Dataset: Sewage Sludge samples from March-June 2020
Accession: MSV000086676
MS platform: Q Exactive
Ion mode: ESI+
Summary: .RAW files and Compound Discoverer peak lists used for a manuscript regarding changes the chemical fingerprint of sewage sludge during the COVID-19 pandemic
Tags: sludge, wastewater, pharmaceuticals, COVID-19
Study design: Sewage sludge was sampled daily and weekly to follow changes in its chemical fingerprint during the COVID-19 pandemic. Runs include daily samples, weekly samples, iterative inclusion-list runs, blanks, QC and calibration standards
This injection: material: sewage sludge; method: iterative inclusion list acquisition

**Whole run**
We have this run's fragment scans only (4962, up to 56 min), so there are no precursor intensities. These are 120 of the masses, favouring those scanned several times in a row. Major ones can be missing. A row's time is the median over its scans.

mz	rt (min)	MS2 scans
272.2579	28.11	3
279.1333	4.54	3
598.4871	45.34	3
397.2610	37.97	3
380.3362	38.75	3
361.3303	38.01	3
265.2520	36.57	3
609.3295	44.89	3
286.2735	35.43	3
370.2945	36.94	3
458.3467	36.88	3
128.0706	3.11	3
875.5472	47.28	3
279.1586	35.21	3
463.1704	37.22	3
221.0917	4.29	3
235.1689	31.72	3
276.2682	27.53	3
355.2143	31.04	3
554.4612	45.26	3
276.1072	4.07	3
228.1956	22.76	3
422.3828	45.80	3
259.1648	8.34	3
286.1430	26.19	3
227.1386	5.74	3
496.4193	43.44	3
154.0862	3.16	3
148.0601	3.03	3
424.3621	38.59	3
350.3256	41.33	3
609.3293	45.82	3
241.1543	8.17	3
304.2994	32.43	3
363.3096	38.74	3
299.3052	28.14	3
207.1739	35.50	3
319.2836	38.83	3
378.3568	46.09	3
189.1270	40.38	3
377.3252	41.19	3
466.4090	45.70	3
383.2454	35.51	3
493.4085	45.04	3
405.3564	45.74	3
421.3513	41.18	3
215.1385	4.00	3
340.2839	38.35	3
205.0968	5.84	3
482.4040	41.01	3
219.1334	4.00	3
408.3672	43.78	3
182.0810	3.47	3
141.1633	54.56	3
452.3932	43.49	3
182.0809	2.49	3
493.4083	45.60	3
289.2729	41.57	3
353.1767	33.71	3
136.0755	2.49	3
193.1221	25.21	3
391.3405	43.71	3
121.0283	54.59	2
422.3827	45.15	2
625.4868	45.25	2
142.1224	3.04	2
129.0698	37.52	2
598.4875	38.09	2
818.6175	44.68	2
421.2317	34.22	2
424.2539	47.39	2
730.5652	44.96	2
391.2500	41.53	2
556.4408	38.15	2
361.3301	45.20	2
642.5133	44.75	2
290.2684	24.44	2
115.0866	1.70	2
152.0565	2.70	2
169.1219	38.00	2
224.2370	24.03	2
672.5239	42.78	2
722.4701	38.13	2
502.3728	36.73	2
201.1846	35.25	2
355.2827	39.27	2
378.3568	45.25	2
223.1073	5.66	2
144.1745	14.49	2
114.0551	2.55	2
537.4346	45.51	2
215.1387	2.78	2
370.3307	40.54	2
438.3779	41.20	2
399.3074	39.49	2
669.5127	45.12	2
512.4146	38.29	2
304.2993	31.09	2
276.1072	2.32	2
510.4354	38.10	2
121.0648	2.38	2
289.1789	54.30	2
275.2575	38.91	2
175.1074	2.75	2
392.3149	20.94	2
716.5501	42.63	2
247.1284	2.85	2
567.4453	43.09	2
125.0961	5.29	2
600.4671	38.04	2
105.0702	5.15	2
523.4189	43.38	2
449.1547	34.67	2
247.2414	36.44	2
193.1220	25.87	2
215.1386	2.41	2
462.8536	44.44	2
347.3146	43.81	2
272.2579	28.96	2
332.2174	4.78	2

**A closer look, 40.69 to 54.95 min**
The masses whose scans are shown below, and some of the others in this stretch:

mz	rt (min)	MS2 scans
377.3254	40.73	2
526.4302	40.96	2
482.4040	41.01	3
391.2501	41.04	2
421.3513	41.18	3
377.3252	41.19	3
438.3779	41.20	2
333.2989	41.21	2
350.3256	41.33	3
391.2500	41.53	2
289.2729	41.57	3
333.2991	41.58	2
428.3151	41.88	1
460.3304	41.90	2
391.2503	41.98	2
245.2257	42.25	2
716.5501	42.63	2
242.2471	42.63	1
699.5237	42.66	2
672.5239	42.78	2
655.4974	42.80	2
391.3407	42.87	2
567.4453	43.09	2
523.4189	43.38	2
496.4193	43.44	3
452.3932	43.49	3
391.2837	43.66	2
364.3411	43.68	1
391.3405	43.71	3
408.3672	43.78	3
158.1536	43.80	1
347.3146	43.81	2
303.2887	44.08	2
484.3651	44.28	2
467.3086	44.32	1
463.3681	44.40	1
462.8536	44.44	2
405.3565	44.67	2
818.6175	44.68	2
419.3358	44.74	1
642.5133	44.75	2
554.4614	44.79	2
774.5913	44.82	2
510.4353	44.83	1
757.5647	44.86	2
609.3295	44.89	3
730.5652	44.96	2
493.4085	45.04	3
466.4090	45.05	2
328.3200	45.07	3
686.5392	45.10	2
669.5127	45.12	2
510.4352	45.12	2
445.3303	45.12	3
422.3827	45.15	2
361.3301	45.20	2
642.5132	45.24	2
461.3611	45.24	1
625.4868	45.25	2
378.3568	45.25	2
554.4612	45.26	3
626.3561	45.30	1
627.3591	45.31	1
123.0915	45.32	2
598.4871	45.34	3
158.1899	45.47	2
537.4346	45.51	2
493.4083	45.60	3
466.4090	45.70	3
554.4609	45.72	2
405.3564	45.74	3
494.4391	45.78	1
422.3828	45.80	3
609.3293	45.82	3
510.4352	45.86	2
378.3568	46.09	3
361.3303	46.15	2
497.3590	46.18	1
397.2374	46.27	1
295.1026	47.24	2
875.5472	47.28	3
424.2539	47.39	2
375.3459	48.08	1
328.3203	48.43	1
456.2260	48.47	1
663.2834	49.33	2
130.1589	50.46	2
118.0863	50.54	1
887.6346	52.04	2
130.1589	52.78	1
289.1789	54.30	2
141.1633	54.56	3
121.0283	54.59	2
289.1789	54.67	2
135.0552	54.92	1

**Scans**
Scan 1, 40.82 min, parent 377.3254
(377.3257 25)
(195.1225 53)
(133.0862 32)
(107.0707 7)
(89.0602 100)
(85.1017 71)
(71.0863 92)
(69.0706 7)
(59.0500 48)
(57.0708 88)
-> Tentatively 2-[2-[2-(2-tridecoxyethoxy)ethoxy]ethoxy]ethanol, CCCCCCCCCCCCCOCCOCCOCCOCCO or a related isomer (C21H44O5, [M+H]+). Confidence 0.56. Class: Organooxygen compounds.
Annotated peaks: 377.3257 precursor; 195.1225 C8H19O5+ (C13H26 lost); 107.0707 C4H11O3+; 85.1017 C6H13+; 71.0863 C5H11+; 69.0706 C5H9+; 59.0500 C3H7O+; 57.0708 C4H9+

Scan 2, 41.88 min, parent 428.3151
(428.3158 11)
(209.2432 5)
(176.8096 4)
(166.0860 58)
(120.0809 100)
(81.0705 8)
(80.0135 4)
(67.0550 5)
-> A weak lead: FA 18:2 amide of phenylalanine, C27H41NO3, [M+H]+. Confidence 0.50.
Annotated peaks: 428.3158 precursor; 166.0860 C9H12NO2+; 120.0809 C8H10N+; 81.0705 C6H9+; 67.0550 C5H7+

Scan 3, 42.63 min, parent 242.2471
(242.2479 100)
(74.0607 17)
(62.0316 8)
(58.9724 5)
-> Tentative composition C15H32NO+. Confidence 0.89.
Annotated peaks: 242.2479 precursor; 74.0607 C3H8NO+ (C12H24 lost)

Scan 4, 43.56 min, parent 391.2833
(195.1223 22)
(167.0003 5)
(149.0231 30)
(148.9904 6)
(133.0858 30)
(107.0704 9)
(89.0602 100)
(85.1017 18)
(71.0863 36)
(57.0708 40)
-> The ion is C24H39O4+. Confidence 0.99.
Annotated peaks: 149.0231 C8H5O3+; 107.0704 C4H11O3+; 85.1017 C6H13+; 71.0863 C5H11+; 57.0708 C4H9+

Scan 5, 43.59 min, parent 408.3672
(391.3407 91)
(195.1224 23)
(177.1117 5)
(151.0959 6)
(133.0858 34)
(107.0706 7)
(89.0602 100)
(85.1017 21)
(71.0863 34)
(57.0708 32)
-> Tentatively 2-[2-[2-(2-tetradecoxyethoxy)ethoxy]ethoxy]ethanol, CCCCCCCCCCCCCCOCCOCCOCCOCCO or a related isomer (C22H46O5, [M+NH4]+). Confidence 0.69. Class: Organooxygen compounds.
Annotated peaks: 195.1224 C8H19O5+; 107.0706 C4H11O3+; 85.1017 C6H13+; 71.0863 C5H11+; 57.0708 C4H9+

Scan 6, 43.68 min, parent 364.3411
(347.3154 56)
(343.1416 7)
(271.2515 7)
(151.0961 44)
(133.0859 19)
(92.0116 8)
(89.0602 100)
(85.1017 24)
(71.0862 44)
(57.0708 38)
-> Likely formula C20H42O4 ([M+NH4]+, ion C20H46NO4+). Confidence 0.96.
Annotated peaks: 347.3154 C20H43O4+ (NH3 lost); 151.0961 C6H15O4+; 85.1017 C6H13+; 71.0862 C5H11+; 57.0708 C4H9+
Ranked candidates for C20H42O4 [M+NH4]+: 50% 2-[2-(2-tetradecoxyethoxy)ethoxy]ethanol, CCCCCCCCCCCCCCOCCOCCOCCO; 50% other

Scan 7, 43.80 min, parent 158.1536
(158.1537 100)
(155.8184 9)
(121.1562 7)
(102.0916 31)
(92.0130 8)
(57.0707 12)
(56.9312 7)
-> Likely formula C9H19NO ([M+H]+, ion C9H20NO+). Confidence 0.91.
Annotated peaks: 158.1537 precursor; 102.0916 C5H12NO+ (C4H8 lost); 57.0707 C4H9+ (C5H11NO lost)
Ranked candidates for C9H19NO [M+H]+: 38% N,N-dibutylformamide, CCCCN(C=O)CCCC; 6% N-tert-butyl-2,2-dimethylpropanamide, CC(C)(C)NC(=O)C(C)(C)C; 56% other

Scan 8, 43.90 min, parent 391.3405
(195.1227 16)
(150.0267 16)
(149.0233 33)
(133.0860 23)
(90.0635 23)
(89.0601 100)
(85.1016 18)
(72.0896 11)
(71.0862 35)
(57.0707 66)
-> This mass peaks at the same time as that of scan 5, and together they fit one molecule, C22H46O5, as [M+NH4]+ there and [M+H]+ here. So this ion is probably C22H47O5+.
Annotated peaks: 195.1227 C8H19O5+ (C14H28 lost); 85.1016 C6H13+; 71.0862 C5H11+; 57.0707 C4H9+
Ranked candidates for C22H46O5 [M+H]+: 46% 2-[2-[2-(2-tetradecoxyethoxy)ethoxy]ethoxy]ethanol, CCCCCCCCCCCCCCOCCOCCOCCOCCO; 54% other

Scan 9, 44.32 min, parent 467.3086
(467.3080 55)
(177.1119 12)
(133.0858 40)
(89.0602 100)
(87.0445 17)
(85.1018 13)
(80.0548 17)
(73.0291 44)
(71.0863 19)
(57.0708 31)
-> By mass alone: 133.0858 C6H13O3+, 89.0602 C4H9O2+, 87.0445 C4H7O2+, 85.1018 C6H13+. Commonly read as 133.0858 (polyethylene glycol unit), 89.0602 (polyethylene glycol unit), though other structures fit.

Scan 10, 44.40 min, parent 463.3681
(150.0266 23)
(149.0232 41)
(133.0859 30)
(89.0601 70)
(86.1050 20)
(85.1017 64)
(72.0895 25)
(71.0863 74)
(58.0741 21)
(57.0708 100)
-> Tentative composition C29H49O4+. What was isolated is the M+2 isotope of that ion. Confidence 0.78.

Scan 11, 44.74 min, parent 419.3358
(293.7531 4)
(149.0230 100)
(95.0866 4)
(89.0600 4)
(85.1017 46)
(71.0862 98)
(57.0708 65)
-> By mass alone: 85.1017 C6H13+, 71.0862 C5H11+.

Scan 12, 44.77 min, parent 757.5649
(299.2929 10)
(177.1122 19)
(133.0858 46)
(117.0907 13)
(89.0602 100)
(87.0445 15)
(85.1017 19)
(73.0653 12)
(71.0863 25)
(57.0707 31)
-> Likely formula C39H80O13 ([M+H]+, ion C39H81O13+). Confidence 0.96.
Annotated peaks: 177.1122 C8H17O4+; 133.0858 C6H13O3+; 117.0907 C6H13O2+; 89.0602 C4H9O2+; 87.0445 C4H7O2+; 85.1017 C6H13+; 73.0653 C4H9O+; 71.0863 C5H11+; 57.0707 C4H9+
Ranked candidates for C39H80O13 [M+H]+: 44% CCCCCCCCCCCCCCCOCCOCCOCCOCCOCCOCCOCCOCCOCCOCCOCCOCCO; 56% other

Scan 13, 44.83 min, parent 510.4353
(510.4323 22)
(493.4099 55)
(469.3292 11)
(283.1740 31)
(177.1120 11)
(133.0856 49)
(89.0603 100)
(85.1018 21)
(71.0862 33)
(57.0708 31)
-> Likely formula C27H56O7 ([M+NH4]+, ion C27H60NO7+). Confidence 0.98.
Annotated peaks: 510.4323 precursor; 493.4099 C27H57O7+ (NH3 lost); 85.1018 C6H13+; 71.0862 C5H11+; 57.0708 C4H9+
Ranked candidates for C27H56O7 [M+NH4]+: 57% CCCCCCCCCCCCCCCOCCOCCOCCOCCOCCOCCO; 43% other

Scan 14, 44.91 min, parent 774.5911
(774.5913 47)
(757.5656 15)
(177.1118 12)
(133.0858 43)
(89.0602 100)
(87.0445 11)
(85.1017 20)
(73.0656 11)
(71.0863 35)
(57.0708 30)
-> Comes out with scan 12, and the two masses fit one molecule, C39H80O13, as [M+H]+ there and [M+NH4]+ here. Tentatively CCCCCCCCCCCCCCCOCCOCCOCCOCCOCCOCCOCCOCCOCCOCCOCCOCCO or a related isomer (C39H80O13, [M+NH4]+). Confidence 0.57. Class: Organooxygen compounds.
Annotated peaks: 774.5913 precursor; 177.1118 C8H17O4+; 133.0858 C6H13O3+; 89.0602 C4H9O2+; 87.0445 C4H7O2+; 85.1017 C6H13+; 73.0656 C4H9O+; 71.0863 C5H11+; 57.0708 C4H9+

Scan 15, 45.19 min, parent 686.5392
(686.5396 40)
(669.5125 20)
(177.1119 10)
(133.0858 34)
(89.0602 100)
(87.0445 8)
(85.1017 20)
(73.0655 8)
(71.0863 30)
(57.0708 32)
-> Tentatively CCCCCCCCCCCCCCCOCCOCCOCCOCCOCCOCCOCCOCCOCCOCCO or a related isomer (C35H72O11, [M+NH4]+). Confidence 0.52.
Annotated peaks: 686.5396 precursor; 177.1119 C8H17O4+; 133.0858 C6H13O3+; 89.0602 C4H9O2+; 87.0445 C4H7O2+; 85.1017 C6H13+; 73.0655 C4H9O+; 71.0863 C5H11+; 57.0708 C4H9+
Ranked candidates for C35H72O11 [M+NH4]+: 40% CCCCCCCCCCCCCCCOCCOCCOCCOCCOCCOCCOCCOCCOCCOCCO; 60% other

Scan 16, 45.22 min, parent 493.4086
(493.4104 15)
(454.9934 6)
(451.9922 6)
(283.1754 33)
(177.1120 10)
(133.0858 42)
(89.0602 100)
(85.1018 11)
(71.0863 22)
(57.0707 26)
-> Tentatively CCCCCCCCCCCCCCCOCCOCCOCCOCCOCCOCCO or a related isomer (C27H56O7, [M+H]+). Confidence 0.53. Class: Organooxygen compounds.
Annotated peaks: 493.4104 precursor; 283.1754 C12H27O7+; 85.1018 C6H13+; 71.0863 C5H11+; 57.0707 C4H9+

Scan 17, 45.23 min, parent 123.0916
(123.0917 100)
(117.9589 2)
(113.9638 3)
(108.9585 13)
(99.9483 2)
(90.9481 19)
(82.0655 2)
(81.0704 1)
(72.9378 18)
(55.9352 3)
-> Tentative composition C7H11N2+. This spectrum alone may not be enough to confirm it.

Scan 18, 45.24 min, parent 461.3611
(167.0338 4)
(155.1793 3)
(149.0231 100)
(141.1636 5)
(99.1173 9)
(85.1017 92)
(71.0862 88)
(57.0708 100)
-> Tentatively CC(C)CCCCCCCCOC(=O)c1ccccc1C(=O)OCCCCCCCC(C)C or a related isomer (C29H48O4, [M+H]+). Confidence 0.51. Class: Benzene and substituted derivatives.
Annotated peaks: 149.0231 C8H5O3+; 141.1636 C10H21+; 99.1173 C7H15+; 85.1017 C6H13+; 71.0862 C5H11+; 57.0708 C4H9+
Ranked candidates for C29H48O4 [M+H]+: 16% CC(C)CCCCCCCCOC(=O)c1ccccc1C(=O)OCCCCCCCC(C)C; 8% 1-O-decyl 2-O-undecyl benzene-1,2-dicarboxylate, CCCCCCCCCCCOC(=O)c1ccccc1C(=O)OCCCCCCCCCC; 5% CC(C)CCCCCCCCCCOC(=O)c1ccccc1C(=O)OCCCCCC(C)C; 4% 1-O-decyl 2-O-(9-methyldecyl) benzene-1,2-dicarboxylate, CCCCCCCCCCOC(=O)c1ccccc1C(=O)OCCCCCCCCC(C)C; 3% 2-O-(8-methylnonyl) 1-O-undecyl benzene-1,2-dicarboxylate, CCCCCCCCCCCOC(=O)c1ccccc1C(=O)OCCCCCCCC(C)C; 64% other

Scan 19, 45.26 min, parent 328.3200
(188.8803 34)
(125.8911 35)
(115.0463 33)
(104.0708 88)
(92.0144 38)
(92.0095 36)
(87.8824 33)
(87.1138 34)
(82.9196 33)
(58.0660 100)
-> The ion is C20H42NO2+. Some main peaks are unassigned, so the spectrum may be mixed.

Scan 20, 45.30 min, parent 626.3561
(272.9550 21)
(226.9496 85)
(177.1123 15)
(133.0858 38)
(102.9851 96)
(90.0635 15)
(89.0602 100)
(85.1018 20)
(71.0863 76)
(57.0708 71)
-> Tentative composition C30H60NO6S3+. Confidence 0.54.
Annotated peaks: 102.9851 C3H3O2S+; 85.1018 C6H13+; 71.0863 C5H11+; 57.0708 C4H9+
Ranked candidates for C30H56O6S3 [M+NH4]+: 13% CCCCC(CC)COC(=O)CSSC(SCC(=O)OCC(CC)CCCC)C(=O)OCC(CC)CCCC (in silico); 87% other

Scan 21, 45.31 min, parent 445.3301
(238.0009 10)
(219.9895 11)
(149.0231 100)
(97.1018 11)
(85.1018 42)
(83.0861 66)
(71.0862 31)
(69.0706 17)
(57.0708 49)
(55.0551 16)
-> Likely formula C28H44O4 ([M+H]+, ion C28H45O4+). Confidence 0.86.
Annotated peaks: 149.0231 C8H5O3+; 97.1018 C7H13+; 85.1018 C6H13+; 83.0861 C6H11+; 71.0862 C5H11+; 69.0706 C5H9+; 57.0708 C4H9+; 55.0551 C4H7+

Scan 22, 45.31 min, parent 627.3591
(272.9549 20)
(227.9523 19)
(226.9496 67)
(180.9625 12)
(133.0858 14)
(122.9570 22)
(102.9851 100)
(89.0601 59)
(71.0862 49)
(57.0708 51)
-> By mass alone: 133.0858 C6H13O3+, 89.0601 C4H9O2+, 71.0862 C5H11+. Commonly read as 89.0601 (polyethylene glycol unit), though other structures fit.

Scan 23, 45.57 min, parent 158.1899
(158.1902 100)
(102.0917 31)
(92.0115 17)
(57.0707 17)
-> The ion is C10H24N+.

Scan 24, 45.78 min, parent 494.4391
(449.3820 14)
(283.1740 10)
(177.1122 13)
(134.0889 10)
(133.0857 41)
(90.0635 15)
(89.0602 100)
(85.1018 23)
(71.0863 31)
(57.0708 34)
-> Tentatively CCCCCCCCCCCCCCCCCOCCOCCOCCOCCOCCO or a related isomer (C27H56O6, [M+NH4]+). Confidence 0.53.
Annotated peaks: 85.1018 C6H13+; 71.0863 C5H11+; 57.0708 C4H9+

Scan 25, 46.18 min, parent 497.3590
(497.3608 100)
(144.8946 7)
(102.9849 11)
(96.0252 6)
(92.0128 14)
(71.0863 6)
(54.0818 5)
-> The ion is C30H50NaO4+. This ion alone may not settle the call.

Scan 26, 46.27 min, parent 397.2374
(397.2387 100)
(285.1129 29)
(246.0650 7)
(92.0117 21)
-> Likely formula C20H38O4S ([M+Na]+, ion C20H38NaO4S+). This ion alone may not settle the call. Confidence 0.92.
Annotated peaks: 397.2387 precursor; 285.1129 C12H22NaO4S+ (C8H16 lost)

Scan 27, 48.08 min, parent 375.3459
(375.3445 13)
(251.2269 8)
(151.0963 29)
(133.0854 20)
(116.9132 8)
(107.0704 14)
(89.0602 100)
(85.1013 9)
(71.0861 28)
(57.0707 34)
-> Tentatively 1-[2-[2-(2-butoxyethoxy)ethoxy]ethoxy]dodecane, CCCCCCCCCCCCOCCOCCOCCOCCCC or a related isomer (C22H46O4, [M+H]+). Confidence 0.60. Class: Organooxygen compounds.
Annotated peaks: 375.3445 precursor; 151.0963 C6H15O4+; 107.0704 C4H11O3+; 85.1013 C6H13+; 71.0861 C5H11+; 57.0707 C4H9+

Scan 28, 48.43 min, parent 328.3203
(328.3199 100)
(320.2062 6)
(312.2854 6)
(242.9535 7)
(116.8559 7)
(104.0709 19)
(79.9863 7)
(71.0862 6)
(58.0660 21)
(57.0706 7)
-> The ion is C20H42NO2+. Confidence 0.99.
Annotated peaks: 328.3199 precursor; 104.0709 C4H10NO2+; 71.0862 C5H11+; 58.0660 C3H8N+; 57.0706 C4H9+

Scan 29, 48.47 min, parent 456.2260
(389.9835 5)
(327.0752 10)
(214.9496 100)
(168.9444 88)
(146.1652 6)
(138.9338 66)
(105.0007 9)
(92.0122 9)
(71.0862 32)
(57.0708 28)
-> By mass alone: 146.1652 C7H20N3+, 71.0862 C5H11+.

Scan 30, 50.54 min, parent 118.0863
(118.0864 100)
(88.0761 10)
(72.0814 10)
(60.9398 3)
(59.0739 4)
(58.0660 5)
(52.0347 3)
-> The ion is C5H12NO2+. Confidence 1.00.
Annotated peaks: 118.0864 precursor; 88.0761 C4H10NO+ (CH2O lost); 72.0814 C4H10N+ (CH2O2 lost); 58.0660 C3H8N+ (C2H4O2 lost)

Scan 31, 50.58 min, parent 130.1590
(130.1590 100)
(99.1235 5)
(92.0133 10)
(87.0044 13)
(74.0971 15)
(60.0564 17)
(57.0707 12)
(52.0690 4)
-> Tentative composition C8H20N+.

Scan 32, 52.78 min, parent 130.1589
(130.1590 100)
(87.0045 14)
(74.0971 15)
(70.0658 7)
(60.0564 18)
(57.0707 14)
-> The ion is C8H20N+.

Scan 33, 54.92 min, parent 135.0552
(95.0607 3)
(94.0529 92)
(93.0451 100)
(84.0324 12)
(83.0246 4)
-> Tentative composition C7H7N2O+. Confidence 0.71.
Annotated peaks: 94.0529 C5H6N2+•; 93.0451 C5H5N2+ (C2H2O lost)

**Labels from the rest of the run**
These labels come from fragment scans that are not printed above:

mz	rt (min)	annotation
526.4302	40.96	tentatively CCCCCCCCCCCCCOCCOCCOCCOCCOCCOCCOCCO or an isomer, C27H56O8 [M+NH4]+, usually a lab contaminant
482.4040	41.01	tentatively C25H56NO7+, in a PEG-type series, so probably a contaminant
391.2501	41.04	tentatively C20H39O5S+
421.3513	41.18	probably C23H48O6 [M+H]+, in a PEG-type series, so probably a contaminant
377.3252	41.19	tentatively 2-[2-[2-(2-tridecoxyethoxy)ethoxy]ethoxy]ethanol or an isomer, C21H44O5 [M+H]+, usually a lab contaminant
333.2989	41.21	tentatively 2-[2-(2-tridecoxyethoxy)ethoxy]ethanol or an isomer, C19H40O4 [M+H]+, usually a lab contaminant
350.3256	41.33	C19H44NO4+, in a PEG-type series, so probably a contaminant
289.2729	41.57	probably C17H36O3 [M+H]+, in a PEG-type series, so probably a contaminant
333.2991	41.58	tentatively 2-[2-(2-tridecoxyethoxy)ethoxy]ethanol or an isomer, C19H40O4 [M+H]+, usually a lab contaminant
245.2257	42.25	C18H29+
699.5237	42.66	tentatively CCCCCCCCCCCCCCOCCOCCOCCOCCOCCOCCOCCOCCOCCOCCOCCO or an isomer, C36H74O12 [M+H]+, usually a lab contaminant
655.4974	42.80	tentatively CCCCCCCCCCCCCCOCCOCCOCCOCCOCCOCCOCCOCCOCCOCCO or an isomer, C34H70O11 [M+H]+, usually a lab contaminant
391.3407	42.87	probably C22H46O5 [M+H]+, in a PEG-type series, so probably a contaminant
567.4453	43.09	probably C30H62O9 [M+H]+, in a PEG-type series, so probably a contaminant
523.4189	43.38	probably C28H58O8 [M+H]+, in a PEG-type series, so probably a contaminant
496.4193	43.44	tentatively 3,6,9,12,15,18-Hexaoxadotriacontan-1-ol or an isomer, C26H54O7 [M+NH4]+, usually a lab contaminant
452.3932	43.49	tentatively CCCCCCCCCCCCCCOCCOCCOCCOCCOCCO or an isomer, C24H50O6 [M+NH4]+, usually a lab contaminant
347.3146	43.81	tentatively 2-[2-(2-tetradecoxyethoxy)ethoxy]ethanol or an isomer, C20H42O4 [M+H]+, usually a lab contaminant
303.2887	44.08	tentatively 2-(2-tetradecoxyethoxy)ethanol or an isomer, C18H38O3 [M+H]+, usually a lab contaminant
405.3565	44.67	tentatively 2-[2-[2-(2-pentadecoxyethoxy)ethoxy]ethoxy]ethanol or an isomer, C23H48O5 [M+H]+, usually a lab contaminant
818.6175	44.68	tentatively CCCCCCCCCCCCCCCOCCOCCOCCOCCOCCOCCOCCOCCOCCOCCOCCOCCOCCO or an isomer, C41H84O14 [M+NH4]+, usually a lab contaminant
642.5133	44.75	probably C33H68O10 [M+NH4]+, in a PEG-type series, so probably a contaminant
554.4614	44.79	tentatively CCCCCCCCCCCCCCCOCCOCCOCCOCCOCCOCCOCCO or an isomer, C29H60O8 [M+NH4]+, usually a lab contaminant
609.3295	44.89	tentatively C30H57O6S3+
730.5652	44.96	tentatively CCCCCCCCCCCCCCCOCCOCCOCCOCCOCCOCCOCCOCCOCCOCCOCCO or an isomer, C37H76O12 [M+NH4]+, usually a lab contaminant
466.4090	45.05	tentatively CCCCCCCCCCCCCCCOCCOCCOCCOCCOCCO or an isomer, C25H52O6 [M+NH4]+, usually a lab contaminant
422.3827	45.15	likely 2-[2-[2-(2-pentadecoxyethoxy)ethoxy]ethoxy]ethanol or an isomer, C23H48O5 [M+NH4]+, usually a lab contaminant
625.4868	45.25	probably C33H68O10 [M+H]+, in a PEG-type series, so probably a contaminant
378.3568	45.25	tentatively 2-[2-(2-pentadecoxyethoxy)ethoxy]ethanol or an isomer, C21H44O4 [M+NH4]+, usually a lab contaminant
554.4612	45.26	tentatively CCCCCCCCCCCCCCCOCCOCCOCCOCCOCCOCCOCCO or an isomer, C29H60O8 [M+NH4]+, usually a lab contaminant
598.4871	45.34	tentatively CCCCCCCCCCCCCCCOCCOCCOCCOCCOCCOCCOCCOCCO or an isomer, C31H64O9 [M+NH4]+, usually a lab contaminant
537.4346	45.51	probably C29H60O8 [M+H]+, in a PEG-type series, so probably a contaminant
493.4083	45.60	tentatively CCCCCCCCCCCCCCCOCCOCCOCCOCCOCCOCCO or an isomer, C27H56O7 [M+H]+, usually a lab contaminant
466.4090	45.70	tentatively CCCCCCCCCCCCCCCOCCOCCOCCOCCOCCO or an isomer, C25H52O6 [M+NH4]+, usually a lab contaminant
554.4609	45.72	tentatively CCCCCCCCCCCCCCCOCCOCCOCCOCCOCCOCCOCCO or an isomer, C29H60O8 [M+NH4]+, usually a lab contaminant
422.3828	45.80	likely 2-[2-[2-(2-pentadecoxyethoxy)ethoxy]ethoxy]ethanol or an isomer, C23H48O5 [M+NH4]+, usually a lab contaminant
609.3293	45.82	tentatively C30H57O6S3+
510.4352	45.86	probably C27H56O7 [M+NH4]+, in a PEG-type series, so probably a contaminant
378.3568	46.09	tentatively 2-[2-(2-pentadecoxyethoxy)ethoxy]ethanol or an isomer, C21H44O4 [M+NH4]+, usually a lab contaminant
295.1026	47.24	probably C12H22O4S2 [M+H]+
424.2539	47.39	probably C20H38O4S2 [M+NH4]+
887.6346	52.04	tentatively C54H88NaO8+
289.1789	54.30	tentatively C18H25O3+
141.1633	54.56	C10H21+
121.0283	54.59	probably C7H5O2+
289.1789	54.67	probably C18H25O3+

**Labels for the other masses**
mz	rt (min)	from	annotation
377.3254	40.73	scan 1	tentatively 2-[2-[2-(2-tridecoxyethoxy)ethoxy]ethoxy]ethanol or an isomer, C21H44O5 [M+H]+, usually a lab contaminant
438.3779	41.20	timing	probably [M+NH4]+ of the molecule that gives 421.3513 (C23H48O6), in a PEG-type series, so probably a contaminant
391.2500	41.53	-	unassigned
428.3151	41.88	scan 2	tentatively FA 18:2 amide of phenylalanine, C27H41NO3 [M+H]+
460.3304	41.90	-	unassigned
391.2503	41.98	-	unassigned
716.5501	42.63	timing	probably [M+NH4]+ of the molecule that gives 699.5237 (C36H74O12), usually a lab contaminant
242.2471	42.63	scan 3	tentatively C15H32NO+
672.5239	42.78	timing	probably [M+NH4]+ of the molecule that gives 655.4974 (C34H70O11), usually a lab contaminant
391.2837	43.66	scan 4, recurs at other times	C24H39O4+ (perhaps background, or a peak's tail)
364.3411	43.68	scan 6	probably C20H42O4 [M+NH4]+, in a PEG-type series, so probably a contaminant
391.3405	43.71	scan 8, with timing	probably [M+H]+ of the molecule that gives 408.3672 (C22H46O5), usually a lab contaminant
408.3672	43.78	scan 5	tentatively 2-[2-[2-(2-tetradecoxyethoxy)ethoxy]ethoxy]ethanol or an isomer, C22H46O5 [M+NH4]+, usually a lab contaminant
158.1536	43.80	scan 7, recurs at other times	probably C9H19NO [M+H]+ (perhaps background, or a peak's tail)
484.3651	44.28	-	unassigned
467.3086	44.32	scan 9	unassigned
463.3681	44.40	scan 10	perhaps an isotope peak of C29H49O4+
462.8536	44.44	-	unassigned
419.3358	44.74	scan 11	unassigned
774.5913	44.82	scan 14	tentatively CCCCCCCCCCCCCCCOCCOCCOCCOCCOCCOCCOCCOCCOCCOCCOCCOCCO or an isomer, C39H80O13 [M+NH4]+, usually a lab contaminant
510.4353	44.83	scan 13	probably C27H56O7 [M+NH4]+, in a PEG-type series, so probably a contaminant
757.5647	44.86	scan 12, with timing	probably [M+H]+ of the molecule that gives 774.5913 (C39H80O13), usually a lab contaminant
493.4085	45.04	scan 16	tentatively CCCCCCCCCCCCCCCOCCOCCOCCOCCOCCOCCO or an isomer, C27H56O7 [M+H]+, usually a lab contaminant
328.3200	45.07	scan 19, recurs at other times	probably C20H42NO2+ (the spectrum may be mixed) (perhaps background, or a peak's tail)
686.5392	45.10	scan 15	tentatively CCCCCCCCCCCCCCCOCCOCCOCCOCCOCCOCCOCCOCCOCCOCCO or an isomer, C35H72O11 [M+NH4]+, usually a lab contaminant
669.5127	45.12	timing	probably [M+H]+ of the molecule that gives 686.5392 (C35H72O11), usually a lab contaminant
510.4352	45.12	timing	probably [M+NH4]+ of the molecule that gives 493.4085 (tentatively CCCCCCCCCCCCCCCOCCOCCOCCOCCOCCOCCO or an isomer), usually a lab contaminant
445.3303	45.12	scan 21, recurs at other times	probably C28H44O4 [M+H]+ (perhaps background, or a peak's tail)
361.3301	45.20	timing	probably [M+H]+ of the molecule that gives 378.3568 (tentatively 2-[2-(2-pentadecoxyethoxy)ethoxy]ethanol or an isomer), usually a lab contaminant
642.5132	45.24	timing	probably [M+NH4]+ of the molecule that gives 625.4868 (C33H68O10), in a PEG-type series, so probably a contaminant
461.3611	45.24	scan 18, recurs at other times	tentatively CC(C)CCCCCCCCOC(=O)c1ccccc1C(=O)OCCCCCCCC(C)C or an isomer, C29H48O4 [M+H]+, usually a lab contaminant (perhaps background, or a peak's tail)
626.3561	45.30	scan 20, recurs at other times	tentatively C30H60NO6S3+ (perhaps background, or a peak's tail)
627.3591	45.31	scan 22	unassigned
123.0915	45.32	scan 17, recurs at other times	tentatively C7H11N2+ (perhaps background, or a peak's tail)
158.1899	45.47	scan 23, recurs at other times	probably C10H24N+ (perhaps background, or a peak's tail)
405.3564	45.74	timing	probably [M+H]+ of the molecule that gives 422.3828 (C23H48O5), usually a lab contaminant
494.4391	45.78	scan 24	tentatively CCCCCCCCCCCCCCCCCOCCOCCOCCOCCOCCO or an isomer, C27H56O6 [M+NH4]+, usually a lab contaminant
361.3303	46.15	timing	probably [M+H]+ of the molecule that gives 378.3568 (tentatively 2-[2-(2-pentadecoxyethoxy)ethoxy]ethanol or an isomer), usually a lab contaminant
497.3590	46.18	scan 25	probably C30H50NaO4+
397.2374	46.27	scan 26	probably C20H38O4S [M+Na]+
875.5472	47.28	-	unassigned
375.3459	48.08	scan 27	tentatively 1-[2-[2-(2-butoxyethoxy)ethoxy]ethoxy]dodecane or an isomer, C22H46O4 [M+H]+, usually a lab contaminant
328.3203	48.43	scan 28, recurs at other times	C20H42NO2+ (perhaps background, or a peak's tail)
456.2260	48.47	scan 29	unassigned
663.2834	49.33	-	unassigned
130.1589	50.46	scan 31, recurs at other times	tentatively C8H20N+ (perhaps background, or a peak's tail)
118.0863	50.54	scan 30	C5H12NO2+
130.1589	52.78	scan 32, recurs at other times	probably C8H20N+ (perhaps background, or a peak's tail)
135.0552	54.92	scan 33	tentatively C7H7N2O+

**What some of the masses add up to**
- At 41.18 min, 2 masses probably come from one molecule, C23H48O6, in a PEG-type series, so probably a contaminant: 421.3513 [M+H]+ and 438.3779 [M+NH4]+.
- At 42.66 min, 2 masses probably come from one molecule, tentatively CCCCCCCCCCCCCCOCCOCCOCCOCCOCCOCCOCCOCCOCCOCCOCCO or an isomer (C36H74O12), usually a lab contaminant: 699.5237 [M+H]+ and 716.5501 [M+NH4]+.
- At 42.80 min, 2 masses probably come from one molecule, tentatively CCCCCCCCCCCCCCOCCOCCOCCOCCOCCOCCOCCOCCOCCOCCO or an isomer (C34H70O11), usually a lab contaminant: 655.4974 [M+H]+ and 672.5239 [M+NH4]+.
- At 43.78 min, 2 masses probably come from one molecule, tentatively 2-[2-[2-(2-tetradecoxyethoxy)ethoxy]ethoxy]ethanol or an isomer (C22H46O5), usually a lab contaminant: 408.3672 [M+NH4]+ and 391.3405 [M+H]+.
- At 44.82 min, 2 masses probably come from one molecule, tentatively CCCCCCCCCCCCCCCOCCOCCOCCOCCOCCOCCOCCOCCOCCOCCOCCOCCO or an isomer (C39H80O13), usually a lab contaminant: 774.5913 [M+NH4]+ and 757.5647 [M+H]+.
- At 45.04 min, 2 masses probably come from one molecule, tentatively CCCCCCCCCCCCCCCOCCOCCOCCOCCOCCOCCO or an isomer (C27H56O7), usually a lab contaminant: 493.4085 [M+H]+ and 510.4352 [M+NH4]+.
- At 45.10 min, 2 masses probably come from one molecule, tentatively CCCCCCCCCCCCCCCOCCOCCOCCOCCOCCOCCOCCOCCOCCOCCO or an isomer (C35H72O11), usually a lab contaminant: 686.5392 [M+NH4]+ and 669.5127 [M+H]+.
- At 45.25 min, 2 masses probably come from one molecule, C33H68O10, in a PEG-type series, so probably a contaminant: 625.4868 [M+H]+ and 642.5132 [M+NH4]+.
- At 45.25 min, 2 masses probably come from one molecule, tentatively 2-[2-(2-pentadecoxyethoxy)ethoxy]ethanol or an isomer (C21H44O4), usually a lab contaminant: 378.3568 [M+NH4]+ and 361.3301 [M+H]+.
- At 45.80 min, 2 masses probably come from one molecule, likely 2-[2-[2-(2-pentadecoxyethoxy)ethoxy]ethoxy]ethanol or an isomer (C23H48O5), usually a lab contaminant: 422.3828 [M+NH4]+ and 405.3564 [M+H]+.
- At 46.09 min, 2 masses probably come from one molecule, tentatively 2-[2-(2-pentadecoxyethoxy)ethoxy]ethanol or an isomer (C21H44O4), usually a lab contaminant: 378.3568 [M+NH4]+ and 361.3303 [M+H]+.